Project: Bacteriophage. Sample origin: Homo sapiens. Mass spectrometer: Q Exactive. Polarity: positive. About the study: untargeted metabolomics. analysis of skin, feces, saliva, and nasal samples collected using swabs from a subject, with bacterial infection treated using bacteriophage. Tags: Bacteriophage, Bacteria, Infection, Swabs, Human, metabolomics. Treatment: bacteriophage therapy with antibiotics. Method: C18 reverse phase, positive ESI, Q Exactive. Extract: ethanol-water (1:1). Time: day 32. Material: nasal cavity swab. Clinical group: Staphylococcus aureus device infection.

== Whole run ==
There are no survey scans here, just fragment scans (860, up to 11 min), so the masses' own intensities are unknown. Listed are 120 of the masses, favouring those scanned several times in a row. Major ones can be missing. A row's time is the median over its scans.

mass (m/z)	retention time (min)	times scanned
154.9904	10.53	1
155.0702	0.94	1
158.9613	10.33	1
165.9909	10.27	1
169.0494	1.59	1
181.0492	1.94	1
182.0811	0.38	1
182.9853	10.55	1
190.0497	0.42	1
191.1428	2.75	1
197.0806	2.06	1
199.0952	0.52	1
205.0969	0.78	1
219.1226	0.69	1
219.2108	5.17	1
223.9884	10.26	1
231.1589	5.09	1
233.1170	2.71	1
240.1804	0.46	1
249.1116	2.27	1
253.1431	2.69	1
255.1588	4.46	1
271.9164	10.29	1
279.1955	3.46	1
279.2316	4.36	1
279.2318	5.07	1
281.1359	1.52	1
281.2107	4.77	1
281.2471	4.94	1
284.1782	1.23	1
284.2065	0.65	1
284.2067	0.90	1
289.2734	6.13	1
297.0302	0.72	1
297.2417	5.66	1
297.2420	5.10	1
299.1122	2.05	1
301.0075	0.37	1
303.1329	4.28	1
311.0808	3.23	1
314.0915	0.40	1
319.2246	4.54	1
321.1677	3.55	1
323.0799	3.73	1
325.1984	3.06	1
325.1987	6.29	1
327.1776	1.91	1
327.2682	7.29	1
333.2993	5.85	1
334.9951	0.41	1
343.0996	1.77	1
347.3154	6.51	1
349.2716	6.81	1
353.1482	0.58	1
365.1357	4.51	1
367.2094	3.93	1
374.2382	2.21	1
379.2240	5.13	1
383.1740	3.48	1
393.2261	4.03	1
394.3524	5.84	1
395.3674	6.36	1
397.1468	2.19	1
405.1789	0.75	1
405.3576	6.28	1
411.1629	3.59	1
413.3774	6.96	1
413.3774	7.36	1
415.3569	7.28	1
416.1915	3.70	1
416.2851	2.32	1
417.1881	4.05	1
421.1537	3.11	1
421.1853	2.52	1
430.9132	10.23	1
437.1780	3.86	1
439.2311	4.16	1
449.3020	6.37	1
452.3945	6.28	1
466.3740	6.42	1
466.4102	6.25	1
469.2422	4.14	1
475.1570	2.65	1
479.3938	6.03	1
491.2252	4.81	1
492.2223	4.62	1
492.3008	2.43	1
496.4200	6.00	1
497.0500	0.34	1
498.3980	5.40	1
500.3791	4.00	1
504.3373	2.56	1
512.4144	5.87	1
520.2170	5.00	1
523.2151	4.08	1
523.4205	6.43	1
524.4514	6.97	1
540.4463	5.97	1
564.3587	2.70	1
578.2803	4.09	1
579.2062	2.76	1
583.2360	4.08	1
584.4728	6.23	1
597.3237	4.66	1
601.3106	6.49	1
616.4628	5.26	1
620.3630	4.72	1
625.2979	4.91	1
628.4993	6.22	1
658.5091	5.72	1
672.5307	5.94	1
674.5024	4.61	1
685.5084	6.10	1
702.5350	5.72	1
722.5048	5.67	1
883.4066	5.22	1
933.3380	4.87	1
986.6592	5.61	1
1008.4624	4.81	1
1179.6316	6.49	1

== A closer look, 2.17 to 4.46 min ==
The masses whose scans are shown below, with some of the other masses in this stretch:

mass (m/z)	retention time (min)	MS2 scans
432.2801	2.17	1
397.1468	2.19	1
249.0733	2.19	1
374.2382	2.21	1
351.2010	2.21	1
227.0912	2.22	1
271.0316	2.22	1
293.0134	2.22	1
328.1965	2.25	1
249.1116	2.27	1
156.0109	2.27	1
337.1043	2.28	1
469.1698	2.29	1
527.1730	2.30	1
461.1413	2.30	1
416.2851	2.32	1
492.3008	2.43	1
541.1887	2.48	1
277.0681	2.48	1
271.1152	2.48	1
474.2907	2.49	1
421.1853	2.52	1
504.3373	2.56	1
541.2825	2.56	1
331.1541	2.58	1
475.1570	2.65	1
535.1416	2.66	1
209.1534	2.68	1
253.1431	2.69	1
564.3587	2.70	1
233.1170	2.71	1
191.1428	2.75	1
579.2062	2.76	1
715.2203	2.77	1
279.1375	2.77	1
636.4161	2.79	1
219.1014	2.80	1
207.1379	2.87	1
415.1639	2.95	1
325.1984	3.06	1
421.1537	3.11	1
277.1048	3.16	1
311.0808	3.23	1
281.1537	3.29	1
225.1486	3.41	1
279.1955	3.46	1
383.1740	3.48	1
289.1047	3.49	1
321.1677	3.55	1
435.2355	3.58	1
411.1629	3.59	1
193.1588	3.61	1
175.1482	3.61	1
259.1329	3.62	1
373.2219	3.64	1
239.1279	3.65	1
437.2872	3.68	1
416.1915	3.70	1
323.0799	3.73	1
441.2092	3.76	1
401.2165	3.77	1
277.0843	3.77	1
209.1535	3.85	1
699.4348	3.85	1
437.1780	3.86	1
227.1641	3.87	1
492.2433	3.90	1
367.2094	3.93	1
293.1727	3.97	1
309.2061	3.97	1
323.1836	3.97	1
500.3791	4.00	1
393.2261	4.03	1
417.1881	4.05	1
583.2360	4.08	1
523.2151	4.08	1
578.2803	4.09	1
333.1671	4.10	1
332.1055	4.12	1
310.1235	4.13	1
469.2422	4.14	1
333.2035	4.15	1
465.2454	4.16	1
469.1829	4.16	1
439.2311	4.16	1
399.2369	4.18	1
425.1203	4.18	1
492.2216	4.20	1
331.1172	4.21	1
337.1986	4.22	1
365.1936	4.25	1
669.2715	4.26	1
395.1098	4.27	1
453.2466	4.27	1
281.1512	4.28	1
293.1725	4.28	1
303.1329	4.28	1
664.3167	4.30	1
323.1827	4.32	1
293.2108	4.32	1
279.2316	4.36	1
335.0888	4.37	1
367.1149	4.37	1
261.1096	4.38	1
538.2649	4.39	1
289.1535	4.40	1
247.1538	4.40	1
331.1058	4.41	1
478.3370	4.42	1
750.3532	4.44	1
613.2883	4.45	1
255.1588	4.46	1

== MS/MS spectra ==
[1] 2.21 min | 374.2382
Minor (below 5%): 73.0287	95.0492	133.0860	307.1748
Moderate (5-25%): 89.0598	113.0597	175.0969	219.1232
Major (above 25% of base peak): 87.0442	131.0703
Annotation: Ion formula probably C15H36NO9+. Confidence 0.66.
Possible structures for C15H32O9 [M+NH4]+ (probability):
- COC(O)COCCOCCOCCOCCOCCOCCO (41%)
- other (59%)
Assigned peaks:
- 175.0969 = C8H15O4+
- 131.0703 = C6H11O3+
- 113.0597 = C6H9O2+
- 89.0598 = C4H9O2+
- 87.0442 = C4H7O2+

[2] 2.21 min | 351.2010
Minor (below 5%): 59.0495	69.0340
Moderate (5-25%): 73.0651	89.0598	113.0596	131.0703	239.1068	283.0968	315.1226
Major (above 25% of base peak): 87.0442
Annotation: Ion C16H31O8+, likely [M+H]+ of C16H30O8; structure open. Confidence 0.84.
Assigned peaks:
- 131.0703 = C6H11O3+
- 113.0596 = C6H9O2+
- 89.0598 = C4H9O2+
- 87.0442 = C4H7O2+
- 73.0651 = C4H9O+
- 69.0340 = C4H5O+
- 59.0495 = C3H7O+

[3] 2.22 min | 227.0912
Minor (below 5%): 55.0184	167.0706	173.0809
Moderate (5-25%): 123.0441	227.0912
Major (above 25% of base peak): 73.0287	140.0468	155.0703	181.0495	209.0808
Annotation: Likely COc1cc(C(=O)CCO)cc(OC)c1O (C11H14O5, [M+H]+). Confidence 0.73. Class: Organooxygen compounds.
Possible structures for C11H14O5 [M+H]+ (probability):
- COc1cc(C(=O)CCO)cc(OC)c1O (73%)
- other (27%)
Assigned peaks:
- 227.0912 = C11H15O5+ (precursor)
- 209.0808 = C11H13O4+ (H2O lost)
- 181.0495 = C9H9O4+ (C2H6O lost)
- 155.0703 = C8H11O3+ (C3H4O2 lost)
- 140.0468 = C7H8O3+•
- 123.0441 = C7H7O2+ (C4H8O3 lost)
- 73.0287 = C3H5O2+ (C8H10O3 lost)
- 55.0184 = C3H3O+ (C8H12O4 lost)

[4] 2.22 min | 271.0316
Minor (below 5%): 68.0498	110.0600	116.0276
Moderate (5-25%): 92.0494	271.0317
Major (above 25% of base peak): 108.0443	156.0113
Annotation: Neutral formula C9H10N4O2S2 ([M+H]+); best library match sulfamethizole, SMILES Cc1nnc(NS(=O)(=O)c2ccc(N)cc2)s1.
Assigned peaks:
- 271.0317 = C9H11N4O2S2+ (precursor)
- 156.0113 = C6H6NO2S+ (C3H5N3S lost)
- 116.0276 = C3H6N3S+ (C6H5NO2S lost)
- 110.0600 = C6H8NO+ (C3H3N3OS2 lost)
- 108.0443 = C6H6NO+ (C3H5N3OS2 lost)
- 92.0494 = C6H6N+ (C3H5N3O2S2 lost)

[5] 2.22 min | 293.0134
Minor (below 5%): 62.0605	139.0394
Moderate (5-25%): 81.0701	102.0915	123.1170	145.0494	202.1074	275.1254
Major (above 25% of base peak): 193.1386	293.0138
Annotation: Comes out with scan 4, and the two masses fit one molecule, C9H10N4O2S2, as [M+H]+ there and [M+Na]+ here. So this ion is probably C9H10N4NaO2S2+.

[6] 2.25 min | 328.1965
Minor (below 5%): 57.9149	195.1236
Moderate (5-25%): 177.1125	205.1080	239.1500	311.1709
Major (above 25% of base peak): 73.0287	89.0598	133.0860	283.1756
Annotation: Likely O=COCCOCCOCCOCCOCCOCCO (C13H26O8, [M+NH4]+). Confidence 0.75. Class: Carboxylic acids and derivatives.
Possible structures for C13H26O8 [M+NH4]+ (probability):
- O=COCCOCCOCCOCCOCCOCCO (75%)
- other (25%)
Assigned peaks:
- 311.1709 = C13H27O8+ (NH3 lost)
- 283.1756 = C12H27O7+ (CH3NO lost)
- 195.1236 = C8H19O5+ (C5H11NO3 lost)
- 177.1125 = C8H17O4+ (C5H13NO4 lost)
- 133.0860 = C6H13O3+ (C7H17NO5 lost)
- 89.0598 = C4H9O2+
- 73.0287 = C3H5O2+

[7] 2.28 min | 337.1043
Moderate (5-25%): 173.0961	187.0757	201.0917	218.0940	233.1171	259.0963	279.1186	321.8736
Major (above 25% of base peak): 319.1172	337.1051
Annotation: Probably not a sample metabolite as such: calcium adduct ion, CaC11H23NO8+. Confidence 0.58.

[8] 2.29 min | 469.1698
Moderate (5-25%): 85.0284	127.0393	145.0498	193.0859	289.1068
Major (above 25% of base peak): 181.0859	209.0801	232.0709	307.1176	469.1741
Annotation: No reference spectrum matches. Formula: undetermined. Mass differences fit C6H10O5 to 307.1176, C6H12O6 to 289.1068. Fragments with one fitting formula: 145.0498 C6H9O4+, 127.0393 C6H7O3+, 85.0284 C4H5O2+.

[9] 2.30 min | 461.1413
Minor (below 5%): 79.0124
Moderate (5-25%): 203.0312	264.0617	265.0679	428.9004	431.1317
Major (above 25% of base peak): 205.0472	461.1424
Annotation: Ion C21H26NaO10+, likely [M+Na]+ of C21H26O10; structure open. Confidence 0.86.
Possible structures for C21H26O10 [M+Na]+ (probability):
- COc1cc(C(O)C(CO)Oc2c(OC)cc(C(=O)C(O)CO)cc2OC)ccc1O (in silico) (16%)
- other (84%)
Assigned peaks:
- 461.1424 = C21H26NaO10+ (precursor)
- 431.1317 = C20H24NaO9+ (CH2O lost)
- 265.0679 = C11H14NaO6+ (C10H12O4 lost)
- 205.0472 = C9H10NaO4+
- 203.0312 = C9H8NaO4+

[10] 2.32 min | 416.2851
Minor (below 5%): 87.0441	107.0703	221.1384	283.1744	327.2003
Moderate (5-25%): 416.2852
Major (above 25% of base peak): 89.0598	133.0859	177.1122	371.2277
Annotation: Ion C18H42NO9+, likely [M+NH4]+ of C18H38O9; structure open. Confidence 0.84. Class: Organooxygen compounds.
Possible structures for C18H38O9 [M+NH4]+ (probability):
- 3,6,9,12,15,18,21,24-octaoxahexacosan-1-ol, CCOCCOCCOCCOCCOCCOCCOCCOCCO (41%)
- other (59%)
Assigned peaks:
- 416.2852 = C18H42NO9+ (precursor)
- 371.2277 = C16H35O9+ (C2H7N lost)
- 283.1744 = C12H27O7+ (C6H15NO2 lost)
- 221.1384 = C10H21O5+
- 177.1122 = C8H17O4+
- 133.0859 = C6H13O3+
- 89.0598 = C4H9O2+

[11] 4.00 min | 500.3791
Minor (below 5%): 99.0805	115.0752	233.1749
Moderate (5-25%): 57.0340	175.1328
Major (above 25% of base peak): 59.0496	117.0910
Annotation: Likely PPG (8), CC(O)COC(C)COC(C)COC(C)COC(C)COC(C)COC(C)COC(C)CO (C24H50O9, [M+NH4]+). Confidence 0.72. Class: Organooxygen compounds.
Possible structures for C24H50O9 [M+NH4]+ (probability):
- PPG (8), CC(O)COC(C)COC(C)COC(C)COC(C)COC(C)COC(C)COC(C)CO (72%)
- CC(O)COC(C)COC(C)COC(C)COCC(C)OCC(C)OCC(C)OCC(C)O (6%)
- other (22%)
Assigned peaks:
- 233.1749 = C12H25O4+
- 175.1328 = C9H19O3+
- 117.0910 = C6H13O2+
- 59.0496 = C3H7O+
- 57.0340 = C3H5O+

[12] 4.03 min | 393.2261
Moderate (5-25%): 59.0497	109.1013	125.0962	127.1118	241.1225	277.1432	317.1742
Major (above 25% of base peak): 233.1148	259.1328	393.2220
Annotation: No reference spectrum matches. Formula: undetermined. Fragments with one fitting formula: 127.1118 C8H15O+, 125.0962 C8H13O+, 109.1013 C8H13+, 59.0497 C3H7O+.

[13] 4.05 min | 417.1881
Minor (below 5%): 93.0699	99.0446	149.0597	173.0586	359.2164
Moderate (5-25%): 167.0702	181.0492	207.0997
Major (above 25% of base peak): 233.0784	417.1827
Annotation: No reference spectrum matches. Formula: undetermined. Fragments with one fitting formula: 93.0699 C7H9+.

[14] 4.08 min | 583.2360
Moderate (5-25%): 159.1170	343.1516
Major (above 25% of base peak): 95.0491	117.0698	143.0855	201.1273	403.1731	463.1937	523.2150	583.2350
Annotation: Ion formula probably C26H40NaO13+. Confidence 0.74.
Assigned peaks:
- 583.2350 = C26H40NaO13+ (precursor)
- 523.2150 = C24H36NaO11+ (C2H4O2 lost)
- 463.1937 = C22H32NaO9+ (C4H8O4 lost)
- 403.1731 = C20H28NaO7+ (C6H12O6 lost)
- 343.1516 = C18H24NaO5+
- 201.1273 = C14H17O+
- 159.1170 = C12H15+
- 143.0855 = C11H11+
- 117.0698 = C9H9+
- 95.0491 = C6H7O+

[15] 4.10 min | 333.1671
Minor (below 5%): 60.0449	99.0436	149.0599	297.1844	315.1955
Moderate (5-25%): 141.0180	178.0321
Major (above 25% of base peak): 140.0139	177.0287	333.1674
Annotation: Ion formula probably C17H26NaO5+. This scan alone may not settle the call.

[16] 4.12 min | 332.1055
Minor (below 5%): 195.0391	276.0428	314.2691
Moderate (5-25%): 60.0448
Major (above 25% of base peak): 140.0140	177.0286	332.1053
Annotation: Ion formula probably C12H24NNaO4PS+. Confidence 0.52.
Assigned peaks:
- 332.1053 = C12H24NNaO4PS+ (precursor)
- 177.0286 = C4H11NaO4P+ (C8H13NS lost)
- 60.0448 = C2H6NO+

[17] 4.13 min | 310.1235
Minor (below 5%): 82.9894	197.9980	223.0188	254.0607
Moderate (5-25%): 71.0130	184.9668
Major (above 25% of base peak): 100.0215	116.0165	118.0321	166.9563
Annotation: Ion formula probably C12H25NO4PS+. Confidence 0.67.
Possible structures for C12H24NO4PS [M+H]+ (probability):
- CCCCOP(=O)(OCCCC)SC=CC(=O)NC (in silico) (13%)
- other (87%)
Assigned peaks:
- 223.0188 = C7H12O4PS+ (C5H13N lost)
- 166.9563 = C3H4O4PS+ (C9H21N lost)
- 118.0321 = C4H8NOS+ (C8H17O3P lost)
- 116.0165 = C4H6NOS+ (C8H19O3P lost)
- 100.0215 = C4H6NS+
- 82.9894 = H4O3P+

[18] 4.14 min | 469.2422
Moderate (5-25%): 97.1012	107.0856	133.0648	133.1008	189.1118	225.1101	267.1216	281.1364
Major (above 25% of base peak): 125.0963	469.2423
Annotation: Ion formula probably C23H34N4NaO5+. The call may need more than this one scan. Confidence 0.65.
Assigned peaks:
- 469.2423 = C23H34N4NaO5+ (precursor)
- 267.1216 = C13H16N4NaO+
- 133.1008 = C10H13+
- 133.0648 = C9H9O+
- 125.0963 = C8H13O+
- 107.0856 = C8H11+
- 97.1012 = C7H13+

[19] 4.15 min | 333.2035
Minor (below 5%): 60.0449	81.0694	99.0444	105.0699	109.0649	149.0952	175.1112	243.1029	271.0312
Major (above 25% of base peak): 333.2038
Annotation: Ion formula probably C18H30NaO4+. This scan alone may not settle the call. Confidence 0.73.
Assigned peaks:
- 333.2038 = C18H30NaO4+ (precursor)
- 175.1112 = C12H15O+
- 149.0952 = C10H13O+ (C8H17NaO3 lost)
- 109.0649 = C7H9O+
- 105.0699 = C8H9+
- 99.0444 = C5H7O2+
- 81.0694 = C6H9+

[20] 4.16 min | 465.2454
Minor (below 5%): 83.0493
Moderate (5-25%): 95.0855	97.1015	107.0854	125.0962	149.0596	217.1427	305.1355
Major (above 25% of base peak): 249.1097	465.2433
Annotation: Ion formula probably C23H38NaO8+. This scan alone may not settle the call. Confidence 0.70.
Assigned peaks:
- 465.2433 = C23H38NaO8+ (precursor)
- 305.1355 = C15H22NaO5+ (C8H16O3 lost)
- 249.1097 = C12H18NaO4+
- 217.1427 = C11H21O4+
- 149.0596 = C9H9O2+
- 125.0962 = C8H13O+
- 107.0854 = C8H11+
- 97.1015 = C7H13+
- 95.0855 = C7H11+
- 83.0493 = C5H7O+

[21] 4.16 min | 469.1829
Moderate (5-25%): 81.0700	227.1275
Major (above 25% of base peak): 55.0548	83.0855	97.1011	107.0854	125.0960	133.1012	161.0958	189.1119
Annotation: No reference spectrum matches. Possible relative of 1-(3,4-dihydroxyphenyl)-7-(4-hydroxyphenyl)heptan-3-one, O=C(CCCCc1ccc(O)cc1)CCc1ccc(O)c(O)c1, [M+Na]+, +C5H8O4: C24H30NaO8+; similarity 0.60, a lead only. Formula candidates: C19H34O11P+, score 0.38; C24H30NaO8+, score 0.14. Fragments with one fitting formula: 133.1012 C10H13+, 125.0960 C8H13O+, 107.0854 C8H11+, 97.1011 C7H13+, 83.0855 C6H11+, 81.0700 C6H9+.

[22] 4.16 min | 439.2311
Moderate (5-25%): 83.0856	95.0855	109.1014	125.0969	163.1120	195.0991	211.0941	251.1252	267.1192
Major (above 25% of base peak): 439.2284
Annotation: Ion formula probably C21H36NaO8+. This scan alone may not settle the call. Confidence 0.71.
Assigned peaks:
- 439.2284 = C21H36NaO8+ (precursor)
- 251.1252 = C12H20NaO4+ (C9H16O4 lost)
- 211.0941 = C9H16NaO4+
- 195.0991 = C9H16NaO3+
- 163.1120 = C11H15O+
- 125.0969 = C8H13O+
- 109.1014 = C8H13+
- 95.0855 = C7H11+
- 83.0856 = C6H11+

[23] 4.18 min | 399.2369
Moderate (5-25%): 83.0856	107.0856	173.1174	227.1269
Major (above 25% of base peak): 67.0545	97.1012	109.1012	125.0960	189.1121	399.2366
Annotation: Ion C21H35O7+, likely [M+H]+ of C21H34O7; structure open. Confidence 0.72.
Assigned peaks:
- 399.2366 = C21H35O7+ (precursor)
- 227.1269 = C12H19O4+ (C9H16O3 lost)
- 189.1121 = C9H17O4+
- 173.1174 = C9H17O3+
- 125.0960 = C8H13O+
- 109.1012 = C8H13+
- 107.0856 = C8H11+
- 97.1012 = C7H13+
- 83.0856 = C6H11+
- 67.0545 = C5H7+

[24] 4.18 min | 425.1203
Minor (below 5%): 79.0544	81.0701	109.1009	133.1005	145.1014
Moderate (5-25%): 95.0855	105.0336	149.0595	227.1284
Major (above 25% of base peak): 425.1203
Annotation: Ion formula probably C21H22NaO8+. Confidence 0.74.
Assigned peaks:
- 425.1203 = C21H22NaO8+ (precursor)
- 149.0595 = C9H9O2+
- 145.1014 = C11H13+
- 133.1005 = C10H13+
- 109.1009 = C8H13+
- 105.0336 = C7H5O+
- 95.0855 = C7H11+
- 81.0701 = C6H9+
- 79.0544 = C6H7+

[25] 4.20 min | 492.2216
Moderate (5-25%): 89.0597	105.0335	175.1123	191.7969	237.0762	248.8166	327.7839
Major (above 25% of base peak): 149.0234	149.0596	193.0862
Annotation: Ion C25H34NO9+, likely [M+NH4]+ of C25H30O9; structure open. Confidence 0.78.
Assigned peaks:
- 237.0762 = C12H13O5+
- 193.0862 = C11H13O3+
- 175.1123 = C12H15O+
- 149.0596 = C9H9O2+
- 149.0234 = C8H5O3+
- 105.0335 = C7H5O+
- 89.0597 = C4H9O2+

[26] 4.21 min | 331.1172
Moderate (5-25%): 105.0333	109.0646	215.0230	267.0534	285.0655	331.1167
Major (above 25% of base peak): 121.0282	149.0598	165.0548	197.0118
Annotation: Ion formula probably C18H19O6+. Confidence 0.82.
Possible structures for C18H18O6 [M+H]+ (probability):
- O=C(OCCOCCOC(=O)c1ccc(O)cc1)c1ccccc1 (in silico) (9%)
- O=C(OCCOCCOC(=O)c1ccccc1O)c1ccccc1 (in silico) (8%)
- other (83%)
Assigned peaks:
- 331.1167 = C18H19O6+ (precursor)
- 165.0548 = C9H9O3+ (C9H10O3 lost)
- 149.0598 = C9H9O2+ (C9H10O4 lost)
- 121.0282 = C7H5O2+
- 109.0646 = C7H9O+
- 105.0333 = C7H5O+

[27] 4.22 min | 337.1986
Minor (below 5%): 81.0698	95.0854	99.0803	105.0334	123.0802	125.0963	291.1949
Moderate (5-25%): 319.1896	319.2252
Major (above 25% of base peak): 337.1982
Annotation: Ion formula probably C17H30NaO5+. This scan alone may not settle the call. Confidence 0.76.
Assigned peaks:
- 337.1982 = C17H30NaO5+ (precursor)
- 125.0963 = C8H13O+
- 123.0802 = C8H11O+
- 105.0334 = C7H5O+
- 99.0803 = C6H11O+
- 95.0854 = C7H11+
- 81.0698 = C6H9+

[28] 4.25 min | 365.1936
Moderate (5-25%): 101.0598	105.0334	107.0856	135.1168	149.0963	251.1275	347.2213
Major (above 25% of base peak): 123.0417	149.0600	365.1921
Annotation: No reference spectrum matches. Formula: undetermined. Fragments with one fitting formula: 149.0963 C10H13O+, 135.1168 C10H15+, 107.0856 C8H11+, 101.0598 C5H9O2+.

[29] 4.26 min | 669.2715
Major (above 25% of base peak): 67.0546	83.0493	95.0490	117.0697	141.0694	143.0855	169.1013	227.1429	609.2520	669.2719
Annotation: Ion C30H46NaO15+, likely [M+Na]+ of C30H46O15; structure open. Another ion of the same compound would help confirm this. Confidence 0.85.
Assigned peaks:
- 669.2719 = C30H46NaO15+ (precursor)
- 609.2520 = C28H42NaO13+ (C2H4O2 lost)
- 227.1429 = C16H19O+
- 169.1013 = C13H13+
- 143.0855 = C11H11+
- 141.0694 = C11H9+
- 117.0697 = C9H9+
- 95.0490 = C6H7O+
- 83.0493 = C5H7O+
- 67.0546 = C5H7+

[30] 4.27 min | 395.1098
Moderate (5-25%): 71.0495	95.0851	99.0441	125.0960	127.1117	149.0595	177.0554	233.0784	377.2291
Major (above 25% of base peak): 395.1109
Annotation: Ion C20H20NaO7+, likely [M+Na]+ of C20H20O7; structure open. Confidence 0.77.
Assigned peaks:
- 395.1109 = C20H20NaO7+ (precursor)
- 233.0784 = C11H14NaO4+ (C9H6O3 lost)
- 177.0554 = C10H9O3+
- 149.0595 = C9H9O2+
- 127.1117 = C8H15O+
- 125.0960 = C8H13O+
- 99.0441 = C5H7O2+
- 95.0851 = C7H11+
- 71.0495 = C4H7O+

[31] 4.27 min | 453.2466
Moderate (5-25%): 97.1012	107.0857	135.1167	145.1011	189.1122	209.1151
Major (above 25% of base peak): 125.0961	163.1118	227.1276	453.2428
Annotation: Possibly a dimer of the ion at 227.1276. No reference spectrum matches. Formula: undetermined. Fragments with one fitting formula: 163.1118 C11H15O+, 145.1011 C11H13+, 135.1167 C10H15+, 125.0961 C8H13O+, 107.0857 C8H11+, 97.1012 C7H13+.

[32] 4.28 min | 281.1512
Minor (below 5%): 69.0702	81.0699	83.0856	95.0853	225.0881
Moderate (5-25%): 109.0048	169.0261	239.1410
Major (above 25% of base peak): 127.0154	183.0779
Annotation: Ion formula probably C17H22NaO2+. Another ion of the same compound would help confirm this. Confidence 0.86.
Assigned peaks:
- 239.1410 = C15H20NaO+ (C2H2O lost)
- 225.0881 = C13H14NaO2+ (C4H8 lost)
- 183.0779 = C11H12NaO+ (C6H10O lost)
- 169.0261 = C9H6NaO2+ (C8H16 lost)
- 127.0154 = C7H4NaO+ (C10H18O lost)
- 95.0853 = C7H11+ (C10H11NaO2 lost)
- 83.0856 = C6H11+ (C11H11NaO2 lost)
- 81.0699 = C6H9+

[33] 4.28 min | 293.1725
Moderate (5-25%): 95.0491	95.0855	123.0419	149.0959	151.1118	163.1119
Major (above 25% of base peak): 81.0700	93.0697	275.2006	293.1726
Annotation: Ion C15H26NaO4+, likely [M+Na]+ of C15H26O4; structure open. Confidence 0.74.
Assigned peaks:
- 293.1726 = C15H26NaO4+ (precursor)
- 163.1119 = C11H15O+
- 151.1118 = C10H15O+ (C5H11NaO3 lost)
- 149.0959 = C10H13O+
- 123.0419 = C5H8NaO2+ (C10H18O2 lost)
- 95.0855 = C7H11+ (C8H15NaO4 lost)
- 95.0491 = C6H7O+ (C9H19NaO3 lost)
- 93.0697 = C7H9+
- 81.0700 = C6H9+

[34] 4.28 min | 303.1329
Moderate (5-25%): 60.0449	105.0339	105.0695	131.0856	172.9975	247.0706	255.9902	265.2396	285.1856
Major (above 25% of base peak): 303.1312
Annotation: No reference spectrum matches. Formula: undetermined. Mass differences fit C4H8 to 247.0706. Fragments with one fitting formula: 131.0856 C10H11+, 105.0695 C8H9+, 60.0449 C2H6NO+.

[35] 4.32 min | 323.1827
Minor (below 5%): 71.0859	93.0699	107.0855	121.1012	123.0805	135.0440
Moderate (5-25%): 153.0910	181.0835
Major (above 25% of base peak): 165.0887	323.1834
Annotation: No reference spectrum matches. Formula candidates: C16H28NaO5+, score 0.32. Fragments with one fitting formula: 153.0910 C9H13O2+, 123.0805 C8H11O+, 121.1012 C9H13+, 107.0855 C8H11+, 93.0699 C7H9+, 71.0859 C5H11+.

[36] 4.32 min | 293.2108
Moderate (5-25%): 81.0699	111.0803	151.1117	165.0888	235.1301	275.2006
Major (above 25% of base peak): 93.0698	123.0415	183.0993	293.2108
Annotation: The ion is C18H29O3+. Confidence 1.00.
Assigned peaks:
- 293.2108 = C18H29O3+ (precursor)
- 275.2006 = C18H27O2+ (H2O lost)
- 151.1117 = C10H15O+ (C8H14O2 lost)
- 111.0803 = C7H11O+ (C11H18O2 lost)
- 93.0698 = C7H9+
- 81.0699 = C6H9+

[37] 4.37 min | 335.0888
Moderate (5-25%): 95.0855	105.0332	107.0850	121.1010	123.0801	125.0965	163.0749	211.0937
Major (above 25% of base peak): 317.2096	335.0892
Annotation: The ion is C18H16NaO5+. Another ion of the same compound would help confirm this. Confidence 0.97.
Assigned peaks:
- 335.0892 = C18H16NaO5+ (precursor)
- 163.0749 = C10H11O2+ (C8H5NaO3 lost)
- 123.0801 = C8H11O+
- 107.0850 = C8H11+
- 105.0332 = C7H5O+
- 95.0855 = C7H11+

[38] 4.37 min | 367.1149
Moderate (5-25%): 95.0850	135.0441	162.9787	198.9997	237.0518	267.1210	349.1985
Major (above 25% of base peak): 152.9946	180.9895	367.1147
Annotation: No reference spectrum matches. Formula candidates: C14H24O9P+, score 0.77; C16H24KO7+, score 0.13. The first would be C14H23O9P as [M+H]+. Under C14H24O9P+: fragment formulas: 237.0518 C8H14O6P+, 198.9997 C4H8O7P+, 180.9895 C4H6O6P+, 162.9787 C4H4O5P+, 152.9946 C3H6O5P+, 135.0441 C8H7O2+, 95.0850 C7H11+.

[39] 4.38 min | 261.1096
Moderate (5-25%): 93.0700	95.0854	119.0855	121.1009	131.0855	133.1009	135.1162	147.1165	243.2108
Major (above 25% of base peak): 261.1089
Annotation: Ion C13H18NaO4+, likely [M+Na]+ of C13H18O4; structure open. Confidence 0.75.
Assigned peaks:
- 261.1089 = C13H18NaO4+ (precursor)
- 147.1165 = C11H15+ (C2H3NaO4 lost)
- 135.1162 = C10H15+ (C3H3NaO4 lost)
- 133.1009 = C10H13+ (C3H5NaO4 lost)
- 131.0855 = C10H11+ (C3H7NaO4 lost)
- 121.1009 = C9H13+ (C4H5NaO4 lost)
- 119.0855 = C9H11+ (C4H7NaO4 lost)
- 95.0854 = C7H11+ (C6H7NaO4 lost)
- 93.0700 = C7H9+ (C6H9NaO4 lost)

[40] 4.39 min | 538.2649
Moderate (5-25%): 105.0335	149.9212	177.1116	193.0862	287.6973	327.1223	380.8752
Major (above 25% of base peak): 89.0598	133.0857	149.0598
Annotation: Ion C27H40NO10+, likely [M+NH4]+ of C27H36O10; structure open. Confidence 0.76.
Assigned peaks:
- 193.0862 = C11H13O3+
- 177.1116 = C8H17O4+
- 149.0598 = C9H9O2+
- 133.0857 = C6H13O3+
- 105.0335 = C7H5O+
- 89.0598 = C4H9O2+

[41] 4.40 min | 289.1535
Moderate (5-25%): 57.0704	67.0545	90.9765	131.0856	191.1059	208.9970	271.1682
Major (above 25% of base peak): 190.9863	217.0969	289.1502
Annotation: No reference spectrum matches. Formula: undetermined. Fragments with one fitting formula: 131.0856 C10H11+, 67.0545 C5H7+, 57.0704 C4H9+.

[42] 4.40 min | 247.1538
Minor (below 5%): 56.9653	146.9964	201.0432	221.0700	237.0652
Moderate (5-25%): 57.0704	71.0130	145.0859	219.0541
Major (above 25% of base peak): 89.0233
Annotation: Tentatively dibutyl (s)-malate, CCCCOC(=O)CC(O)C(=O)OCCCC (C12H22O5, [M+H]+). Confidence 0.56. Class: Hydroxy acids and derivatives.
Possible structures for C12H22O5 [M+H]+ (probability):
- dibutyl (s)-malate, CCCCOC(=O)CC(O)C(=O)OCCCC (56%)
- other (44%)
Assigned peaks:
- 145.0859 = C7H13O3+ (C5H10O2 lost)
- 89.0233 = C3H5O3+ (C9H18O2 lost)
- 71.0130 = C3H3O2+ (C9H20O3 lost)
- 57.0704 = C4H9+ (C8H14O5 lost)

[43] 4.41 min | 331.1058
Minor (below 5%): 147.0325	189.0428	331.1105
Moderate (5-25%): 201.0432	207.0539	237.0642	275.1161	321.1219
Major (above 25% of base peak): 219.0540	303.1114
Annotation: Reads as metal adduct ion. Confidence 0.88.

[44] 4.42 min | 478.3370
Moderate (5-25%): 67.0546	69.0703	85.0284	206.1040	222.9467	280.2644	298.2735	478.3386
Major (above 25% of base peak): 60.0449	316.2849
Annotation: A weak lead: HexCer 18:0;O2, C24H47NO8, [M+H]+. Confidence 0.59.
Assigned peaks:
- 478.3386 = C24H48NO8+ (precursor)
- 316.2849 = C18H38NO3+ (C6H10O5 lost)
- 298.2735 = C18H36NO2+ (C6H12O6 lost)
- 280.2644 = C18H34NO+ (C6H14O7 lost)
- 85.0284 = C4H5O2+
- 69.0703 = C5H9+
- 67.0546 = C5H7+
- 60.0449 = C2H6NO+

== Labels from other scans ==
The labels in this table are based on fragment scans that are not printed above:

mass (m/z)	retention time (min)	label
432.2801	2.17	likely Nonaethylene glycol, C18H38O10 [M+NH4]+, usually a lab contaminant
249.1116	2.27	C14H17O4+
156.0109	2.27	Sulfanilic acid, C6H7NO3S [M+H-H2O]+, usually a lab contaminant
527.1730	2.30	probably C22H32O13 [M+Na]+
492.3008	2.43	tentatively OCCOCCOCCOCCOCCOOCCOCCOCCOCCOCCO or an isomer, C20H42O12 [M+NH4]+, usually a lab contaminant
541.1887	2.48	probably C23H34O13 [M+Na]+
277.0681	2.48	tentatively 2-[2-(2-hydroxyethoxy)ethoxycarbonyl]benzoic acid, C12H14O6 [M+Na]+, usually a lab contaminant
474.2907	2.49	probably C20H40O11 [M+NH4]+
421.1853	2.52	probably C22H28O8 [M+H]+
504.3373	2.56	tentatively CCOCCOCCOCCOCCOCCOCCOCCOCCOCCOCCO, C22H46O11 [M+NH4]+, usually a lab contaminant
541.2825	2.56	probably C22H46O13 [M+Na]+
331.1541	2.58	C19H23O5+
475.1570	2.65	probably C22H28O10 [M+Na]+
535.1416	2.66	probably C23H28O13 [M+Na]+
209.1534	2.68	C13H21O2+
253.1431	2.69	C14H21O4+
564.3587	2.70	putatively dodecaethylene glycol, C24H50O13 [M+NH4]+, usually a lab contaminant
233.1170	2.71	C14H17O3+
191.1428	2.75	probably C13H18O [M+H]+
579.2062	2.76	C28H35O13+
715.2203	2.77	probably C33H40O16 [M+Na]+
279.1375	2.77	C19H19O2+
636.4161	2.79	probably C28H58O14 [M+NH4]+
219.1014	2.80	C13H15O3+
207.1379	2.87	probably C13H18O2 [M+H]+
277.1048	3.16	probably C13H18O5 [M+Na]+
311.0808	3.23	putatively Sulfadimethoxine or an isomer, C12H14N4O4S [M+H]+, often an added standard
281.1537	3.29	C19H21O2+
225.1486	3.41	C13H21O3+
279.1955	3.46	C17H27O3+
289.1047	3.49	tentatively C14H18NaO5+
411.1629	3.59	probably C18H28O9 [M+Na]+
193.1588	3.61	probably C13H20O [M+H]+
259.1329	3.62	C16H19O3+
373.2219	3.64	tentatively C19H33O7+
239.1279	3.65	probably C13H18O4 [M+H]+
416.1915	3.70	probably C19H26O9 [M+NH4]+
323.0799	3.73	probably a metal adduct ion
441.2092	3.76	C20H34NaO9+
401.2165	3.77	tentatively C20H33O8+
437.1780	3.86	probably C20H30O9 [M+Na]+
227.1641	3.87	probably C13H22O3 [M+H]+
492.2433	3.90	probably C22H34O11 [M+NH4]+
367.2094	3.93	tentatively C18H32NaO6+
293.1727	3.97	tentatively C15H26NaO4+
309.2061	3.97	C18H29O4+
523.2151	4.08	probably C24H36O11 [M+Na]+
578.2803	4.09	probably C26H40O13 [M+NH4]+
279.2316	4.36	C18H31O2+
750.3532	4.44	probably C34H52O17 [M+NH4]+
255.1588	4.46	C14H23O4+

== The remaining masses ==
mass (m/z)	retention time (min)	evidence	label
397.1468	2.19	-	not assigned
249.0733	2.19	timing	probably [M+Na]+ of the molecule that gives 227.0912 (likely COc1cc(C(=O)CCO)cc(OC)c1O)
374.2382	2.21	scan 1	tentatively C15H36NO9+, in a PEG-type series, so probably a contaminant
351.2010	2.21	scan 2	probably C16H30O8 [M+H]+
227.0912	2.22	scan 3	likely COc1cc(C(=O)CCO)cc(OC)c1O, C11H14O5 [M+H]+
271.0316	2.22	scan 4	putatively sulfamethizole, C9H10N4O2S2 [M+H]+, often an added standard
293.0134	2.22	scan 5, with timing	probably [M+Na]+ of the molecule that gives 271.0316 (putatively sulfamethizole), often an added standard
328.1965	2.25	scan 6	likely O=COCCOCCOCCOCCOCCOCCO, C13H26O8 [M+NH4]+, usually a lab contaminant
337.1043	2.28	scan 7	probably a calcium adduct ion
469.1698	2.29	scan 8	not assigned
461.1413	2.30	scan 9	probably C21H26O10 [M+Na]+
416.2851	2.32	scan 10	probably C18H38O9 [M+NH4]+, in a PEG-type series, so probably a contaminant
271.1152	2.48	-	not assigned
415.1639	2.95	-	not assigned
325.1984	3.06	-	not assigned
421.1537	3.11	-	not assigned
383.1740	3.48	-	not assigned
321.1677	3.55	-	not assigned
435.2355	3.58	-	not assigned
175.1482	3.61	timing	probably [M+H-H2O]+ of the molecule that gives 193.1588 (C13H20O)
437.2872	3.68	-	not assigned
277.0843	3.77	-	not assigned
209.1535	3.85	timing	probably [M+H-H2O]+ of the molecule that gives 227.1641 (C13H22O3)
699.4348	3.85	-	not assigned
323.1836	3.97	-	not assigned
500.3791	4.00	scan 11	likely PPG (8), C24H50O9 [M+NH4]+, usually a lab contaminant
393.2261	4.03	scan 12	not assigned
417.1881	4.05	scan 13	not assigned
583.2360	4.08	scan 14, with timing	probably [M+Na]+ of the molecule that gives 578.2803 (C26H40O13)
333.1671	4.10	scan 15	tentatively C17H26NaO5+
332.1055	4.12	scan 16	tentatively C12H24NNaO4PS+
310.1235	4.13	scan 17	tentatively C12H25NO4PS+
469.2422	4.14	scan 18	tentatively C23H34N4NaO5+
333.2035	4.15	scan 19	tentatively C18H30NaO4+
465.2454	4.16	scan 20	tentatively C23H38NaO8+
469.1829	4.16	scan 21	not assigned
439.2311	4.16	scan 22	tentatively C21H36NaO8+
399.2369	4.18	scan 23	probably C21H34O7 [M+H]+
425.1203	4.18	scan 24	tentatively C21H22NaO8+
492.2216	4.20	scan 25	probably C25H30O9 [M+NH4]+
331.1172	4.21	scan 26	tentatively C18H19O6+
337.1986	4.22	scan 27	tentatively C17H30NaO5+
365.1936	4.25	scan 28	not assigned
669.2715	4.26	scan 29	probably C30H46O15 [M+Na]+
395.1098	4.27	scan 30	probably C20H20O7 [M+Na]+
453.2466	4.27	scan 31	not assigned
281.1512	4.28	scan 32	tentatively C17H22NaO2+
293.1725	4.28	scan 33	probably C15H26O4 [M+Na]+
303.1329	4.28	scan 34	not assigned
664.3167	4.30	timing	probably [M+NH4]+ of the molecule that gives 669.2715 (C30H46O15)
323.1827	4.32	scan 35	not assigned
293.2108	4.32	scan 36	C18H29O3+
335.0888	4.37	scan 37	probably C18H16NaO5+
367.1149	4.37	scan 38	not assigned
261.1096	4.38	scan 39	probably C13H18O4 [M+Na]+
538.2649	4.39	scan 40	probably C27H36O10 [M+NH4]+
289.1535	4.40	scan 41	not assigned
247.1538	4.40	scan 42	tentatively dibutyl (s)-malate, C12H22O5 [M+H]+, usually a lab contaminant
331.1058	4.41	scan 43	probably a metal adduct ion
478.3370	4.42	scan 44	tentatively HexCer 18:0;O2, C24H47NO8 [M+H]+
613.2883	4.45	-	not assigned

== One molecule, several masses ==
- At 2.22 min, 2 masses probably come from one molecule, likely COc1cc(C(=O)CCO)cc(OC)c1O (C11H14O5): 227.0912 [M+H]+ and 249.0733 [M+Na]+.
- At 2.22 min, 2 masses probably come from one molecule, putatively sulfamethizole (C9H10N4O2S2), often an added standard: 271.0316 [M+H]+ and 293.0134 [M+Na]+.
- At 3.61 min, 2 masses probably come from one molecule, C13H20O: 193.1588 [M+H]+ and 175.1482 [M+H-H2O]+.
- At 3.87 min, 2 masses probably come from one molecule, C13H22O3: 227.1641 [M+H]+ and 209.1535 [M+H-H2O]+.
- At 4.09 min, 2 masses probably come from one molecule, C26H40O13: 578.2803 [M+NH4]+ and 583.2360 [M+Na]+.
- At 4.26 min, 2 masses probably come from one molecule, C30H46O15: 669.2715 [M+Na]+ and 664.3167 [M+NH4]+.